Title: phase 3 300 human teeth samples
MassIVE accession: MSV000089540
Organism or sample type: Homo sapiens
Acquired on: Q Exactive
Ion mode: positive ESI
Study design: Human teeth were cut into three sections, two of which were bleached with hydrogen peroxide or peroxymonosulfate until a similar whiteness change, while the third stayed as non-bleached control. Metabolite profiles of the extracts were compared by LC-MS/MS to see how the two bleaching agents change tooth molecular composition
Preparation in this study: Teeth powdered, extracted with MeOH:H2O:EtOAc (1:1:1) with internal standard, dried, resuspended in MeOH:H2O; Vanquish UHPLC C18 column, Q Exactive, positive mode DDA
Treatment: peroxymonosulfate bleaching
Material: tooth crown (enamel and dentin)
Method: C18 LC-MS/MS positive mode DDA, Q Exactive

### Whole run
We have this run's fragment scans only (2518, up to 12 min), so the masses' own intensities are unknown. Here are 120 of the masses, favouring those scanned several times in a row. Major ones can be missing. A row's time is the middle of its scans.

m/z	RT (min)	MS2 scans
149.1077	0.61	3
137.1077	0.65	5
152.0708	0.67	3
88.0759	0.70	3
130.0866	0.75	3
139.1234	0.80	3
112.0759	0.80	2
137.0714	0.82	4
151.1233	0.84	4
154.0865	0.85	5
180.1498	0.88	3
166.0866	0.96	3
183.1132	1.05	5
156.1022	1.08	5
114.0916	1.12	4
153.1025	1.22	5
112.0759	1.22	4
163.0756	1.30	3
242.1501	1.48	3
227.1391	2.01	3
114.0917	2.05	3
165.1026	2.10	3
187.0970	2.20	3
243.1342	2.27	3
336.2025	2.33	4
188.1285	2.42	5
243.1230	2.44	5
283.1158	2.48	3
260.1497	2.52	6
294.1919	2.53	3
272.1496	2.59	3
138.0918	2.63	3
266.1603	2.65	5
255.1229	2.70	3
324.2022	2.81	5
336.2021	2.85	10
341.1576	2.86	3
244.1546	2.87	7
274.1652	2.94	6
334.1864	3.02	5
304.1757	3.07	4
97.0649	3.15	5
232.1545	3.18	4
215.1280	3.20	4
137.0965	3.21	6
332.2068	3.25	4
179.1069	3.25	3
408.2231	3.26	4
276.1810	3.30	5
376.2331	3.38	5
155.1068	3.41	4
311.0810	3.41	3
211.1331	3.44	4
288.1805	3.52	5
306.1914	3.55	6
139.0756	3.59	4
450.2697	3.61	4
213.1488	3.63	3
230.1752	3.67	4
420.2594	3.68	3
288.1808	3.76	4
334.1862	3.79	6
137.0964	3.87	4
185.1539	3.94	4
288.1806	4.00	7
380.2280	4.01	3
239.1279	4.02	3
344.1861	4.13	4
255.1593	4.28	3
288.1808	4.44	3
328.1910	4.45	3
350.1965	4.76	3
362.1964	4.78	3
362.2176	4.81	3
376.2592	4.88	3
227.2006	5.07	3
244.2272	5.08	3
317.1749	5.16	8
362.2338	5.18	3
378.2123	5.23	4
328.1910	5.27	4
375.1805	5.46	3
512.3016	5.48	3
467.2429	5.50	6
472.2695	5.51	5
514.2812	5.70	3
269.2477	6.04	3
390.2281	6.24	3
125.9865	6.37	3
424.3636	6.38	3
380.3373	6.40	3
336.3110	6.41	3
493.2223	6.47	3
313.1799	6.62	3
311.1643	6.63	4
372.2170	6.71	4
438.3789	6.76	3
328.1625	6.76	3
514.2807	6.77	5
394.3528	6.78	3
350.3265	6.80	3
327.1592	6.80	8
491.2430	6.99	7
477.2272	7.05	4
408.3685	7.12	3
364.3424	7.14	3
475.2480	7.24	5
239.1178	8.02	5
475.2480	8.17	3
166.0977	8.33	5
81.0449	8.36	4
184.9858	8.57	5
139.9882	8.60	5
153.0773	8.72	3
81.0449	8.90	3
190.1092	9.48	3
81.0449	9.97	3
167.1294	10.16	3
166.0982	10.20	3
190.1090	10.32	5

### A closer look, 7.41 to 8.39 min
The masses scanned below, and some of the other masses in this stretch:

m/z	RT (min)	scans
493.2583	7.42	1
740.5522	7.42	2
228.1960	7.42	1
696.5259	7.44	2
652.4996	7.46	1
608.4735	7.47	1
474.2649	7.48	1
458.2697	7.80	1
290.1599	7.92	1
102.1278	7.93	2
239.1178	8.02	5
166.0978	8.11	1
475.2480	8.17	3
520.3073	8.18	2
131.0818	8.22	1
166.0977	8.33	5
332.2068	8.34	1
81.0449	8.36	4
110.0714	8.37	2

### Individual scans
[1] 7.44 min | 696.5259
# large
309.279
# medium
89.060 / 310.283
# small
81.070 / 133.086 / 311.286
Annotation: Tentatively CCCCCCCCC=CCCCCCCCC(=O)OCCOCCOCCOCCOCCOCCOCCOCCOCCO or a related isomer (C36H70O11, [M+NH4]+). Class: Fatty Acyls.
Peak formulas, by exact mass: 89.060 C4H9O2+; 133.086 C6H13O3+; 309.279 C20H37O2+

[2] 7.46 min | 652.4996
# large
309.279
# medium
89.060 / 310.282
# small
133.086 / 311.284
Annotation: Tentatively CCCCCCCCC=CCCCCCCCC(=O)OCCOCCOCCOCCOCCOCCOCCOCCO or a related isomer (C34H66O10, [M+NH4]+). Class: Fatty Acyls.
Peak formulas, by exact mass: 309.279 C20H37O2+

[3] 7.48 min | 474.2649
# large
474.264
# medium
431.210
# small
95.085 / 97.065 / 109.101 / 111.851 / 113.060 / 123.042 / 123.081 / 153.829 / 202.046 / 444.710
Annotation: By mass alone: 113.060 C6H9O2+, 109.101 C8H13+, 97.065 C6H9O+, 95.085 C7H11+. No confident formula. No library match.

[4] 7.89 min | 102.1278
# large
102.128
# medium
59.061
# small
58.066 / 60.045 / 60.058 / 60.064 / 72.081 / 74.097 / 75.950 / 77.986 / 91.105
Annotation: The ion is C6H16N+.

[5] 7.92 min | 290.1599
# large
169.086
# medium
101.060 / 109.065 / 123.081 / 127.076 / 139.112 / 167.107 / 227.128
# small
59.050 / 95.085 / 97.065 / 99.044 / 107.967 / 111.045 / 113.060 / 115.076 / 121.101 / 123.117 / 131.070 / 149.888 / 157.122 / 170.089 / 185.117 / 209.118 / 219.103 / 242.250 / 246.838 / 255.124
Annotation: Ion C13H24NO6+, likely [M+NH4]+ of C13H20O6; structure open.
Chance of each structure for C13H20O6 [M+NH4]+: 0.05 6,8-dioxotridecanedioic acid, O=C(O)CCCCC(=O)CC(=O)CCCCC(=O)O; 0.03 CCC1CC(=O)OC(C)CC(=O)OC(C)CC(=O)O1; 0.03 CC(C)(CC(=O)CC(=O)CC(C)(C)C(=O)O)C(=O)O (in silico); 0.89 not listed
Peak formulas, by exact mass: 59.050 C3H7O+; 95.085 C7H11+ loss of C6H13NO6; 97.065 C6H9O+ loss of C7H15NO5; 99.044 C5H7O2+ loss of C8H17NO4; 101.060 C5H9O2+ loss of C8H15NO4; 109.065 C7H9O+ loss of C6H15NO5; 111.045 C6H7O2+ loss of C7H17NO4; 113.060 C6H9O2+ loss of C7H15NO4; 115.076 C6H11O2+ loss of C7H13NO4; 121.101 C9H13+ loss of C4H11NO6; 123.117 C9H15+ loss of C4H9NO6; 127.076 C7H11O2+ loss of C6H13NO4; 131.070 C6H11O3+ loss of C7H13NO3; 139.112 C9H15O+ loss of C4H9NO5; 157.122 C9H17O2+ loss of C4H7NO4; 167.107 C10H15O2+ loss of C3H9NO4; 169.086 C9H13O3+ loss of C4H11NO3; 185.117 C10H17O3+ loss of C3H7NO3; 209.118 C12H17O3+; 219.103 C13H15O3+; 227.128 C12H19O4+ loss of CH5NO2

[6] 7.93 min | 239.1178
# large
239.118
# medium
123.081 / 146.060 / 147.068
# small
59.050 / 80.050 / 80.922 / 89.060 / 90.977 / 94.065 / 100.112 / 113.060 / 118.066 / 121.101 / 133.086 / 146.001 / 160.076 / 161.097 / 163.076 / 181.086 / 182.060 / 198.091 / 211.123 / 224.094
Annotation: Ion C15H15N2O+, likely [M+H]+ of C15H14N2O; structure open. This scan alone may not settle the call.
Chance of each structure for C15H14N2O [M+H]+: 0.08 1-methyl-3-(pyridin-4-ylmethyl)-3H-indol-2-one, CN1C(=O)C(Cc2ccncc2)c2ccccc21; 0.03 1-methyl-3-(pyridin-3-ylmethyl)-3H-indol-2-one, CN1C(=O)C(Cc2cccnc2)c2ccccc21; 0.89 not listed
Peak formulas, by exact mass: 59.050 C3H7O+ loss of C12H8N2; 80.050 C5H6N+ loss of C10H9NO; 94.065 C6H8N+ loss of C9H7NO; 118.066 C8H8N+ loss of C7H7NO; 146.060 C9H8NO+ loss of C6H7N; 147.068 C9H9NO+•; 160.076 C10H10NO+ loss of C5H5N; 161.097 C11H13O+ loss of C4H2N2; 182.060 C12H8NO+ loss of C3H7N; 198.091 C13H12NO+ loss of C2H3N; 211.123 C14H15N2+ loss of CO; 239.118 precursor

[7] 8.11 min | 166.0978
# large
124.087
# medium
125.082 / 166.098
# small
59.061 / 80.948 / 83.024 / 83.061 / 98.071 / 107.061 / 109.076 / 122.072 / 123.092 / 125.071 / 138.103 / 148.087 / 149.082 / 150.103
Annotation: Ion C8H12N3O+, likely [M+H]+ of C8H11N3O; structure open.
Chance of each structure for C8H11N3O [M+H]+: 0.09 N-(2,5-dimethylpyrimidin-4-yl)acetamide, CC(=O)Nc1nc(C)ncc1C (in silico); 0.04 CC(=O)Nc1cnc(C)nc1C (in silico); 0.04 CC(=O)Nc1nc(C)cnc1C (in silico); 0.83 not listed
Peak formulas, by exact mass: 83.024 C3H3N2O+ loss of C5H9N; 83.061 C4H7N2+ loss of C4H5NO; 107.061 C6H7N2+ loss of C2H5NO; 109.076 C6H9N2+ loss of C2H3NO; 122.072 C6H8N3+ loss of C2H4O; 124.087 C6H10N3+ loss of C2H2O; 125.071 C6H9N2O+ loss of C2H3N; 148.087 C8H10N3+ loss of H2O; 166.098 precursor

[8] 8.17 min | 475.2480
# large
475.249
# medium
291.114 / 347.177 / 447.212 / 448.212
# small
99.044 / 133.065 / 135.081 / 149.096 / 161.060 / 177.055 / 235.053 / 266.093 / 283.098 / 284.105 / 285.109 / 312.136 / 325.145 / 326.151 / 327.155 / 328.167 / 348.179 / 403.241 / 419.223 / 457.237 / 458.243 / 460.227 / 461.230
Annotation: Precursor loses H2O to 457.237. By mass alone: 149.096 C10H13O+, 135.081 C9H11O+, 99.044 C5H7O2+. No confident formula. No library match.

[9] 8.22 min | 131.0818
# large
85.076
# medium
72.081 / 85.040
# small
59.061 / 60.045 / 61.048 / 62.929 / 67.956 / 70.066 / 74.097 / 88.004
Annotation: Ion C5H11N2O2+, likely [M+H]+ of C5H10N2O2; structure open. Class: Carboxylic acids and derivatives.
Chance of each structure for C5H10N2O2 [M+H]+: 0.20 O=C(O)C1CCCNN1; 0.06 1-amino-l-proline, NN1CCCC1C(=O)O; 0.05 piperazine-2-carboxylic acid, O=C(O)C1CNCCN1; 0.69 not listed
Peak formulas, by exact mass: 59.061 C2H7N2+ loss of C3H4O2; 60.045 C2H6NO+ loss of C3H5NO; 70.066 C4H8N+ loss of CH3NO2; 72.081 C4H10N+ loss of CHNO2; 85.040 C3H5N2O+ loss of C2H6O; 85.076 C4H9N2+ loss of CH2O2

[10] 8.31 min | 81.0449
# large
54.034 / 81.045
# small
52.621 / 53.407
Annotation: Ion C4H5N2+, likely [M+H]+ of C4H4N2; structure open. This scan alone may not settle the call.
Peak formulas, by exact mass: 54.034 C3H4N+ loss of HCN; 81.045 precursor

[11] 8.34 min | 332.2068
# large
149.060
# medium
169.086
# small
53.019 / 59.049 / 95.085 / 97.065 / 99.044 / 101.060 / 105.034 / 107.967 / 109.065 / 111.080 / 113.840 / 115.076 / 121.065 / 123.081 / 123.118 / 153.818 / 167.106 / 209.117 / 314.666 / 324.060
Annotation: Ion C16H30NO6+, likely [M+NH4]+ of C16H26O6; structure open. This scan alone may not settle the call.
Peak formulas, by exact mass: 59.049 C3H7O+; 95.085 C7H11+; 97.065 C6H9O+; 99.044 C5H7O2+; 101.060 C5H9O2+; 105.034 C7H5O+; 109.065 C7H9O+; 111.080 C7H11O+; 115.076 C6H11O2+; 121.065 C8H9O+; 123.118 C9H15+; 149.060 C9H9O2+; 167.106 C10H15O2+ loss of C6H15NO4; 169.086 C9H13O3+ loss of C7H17NO3

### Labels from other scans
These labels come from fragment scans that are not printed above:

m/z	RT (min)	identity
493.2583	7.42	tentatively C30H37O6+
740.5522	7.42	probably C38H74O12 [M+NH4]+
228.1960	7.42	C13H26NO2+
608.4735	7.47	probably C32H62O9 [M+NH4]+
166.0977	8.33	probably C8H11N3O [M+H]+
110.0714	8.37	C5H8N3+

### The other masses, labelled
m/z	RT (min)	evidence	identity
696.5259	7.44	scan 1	tentatively CCCCCCCCC=CCCCCCCCC(=O)OCCOCCOCCOCCOCCOCCOCCOCCOCCO or an isomer, C36H70O11 [M+NH4]+, usually a lab contaminant
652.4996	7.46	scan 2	tentatively CCCCCCCCC=CCCCCCCCC(=O)OCCOCCOCCOCCOCCOCCOCCOCCO or an isomer, C34H66O10 [M+NH4]+, usually a lab contaminant
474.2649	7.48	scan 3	unknown
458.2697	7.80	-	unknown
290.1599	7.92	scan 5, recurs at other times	probably C13H20O6 [M+NH4]+ (perhaps background, or a peak's tail)
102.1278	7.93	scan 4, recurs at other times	probably C6H16N+ (perhaps background, or a peak's tail)
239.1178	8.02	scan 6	probably C15H14N2O [M+H]+
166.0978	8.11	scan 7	probably C8H11N3O [M+H]+
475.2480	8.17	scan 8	unknown
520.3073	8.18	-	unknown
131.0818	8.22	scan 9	probably C5H10N2O2 [M+H]+
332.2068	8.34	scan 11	probably C16H26O6 [M+NH4]+
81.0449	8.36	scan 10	probably C4H4N2 [M+H]+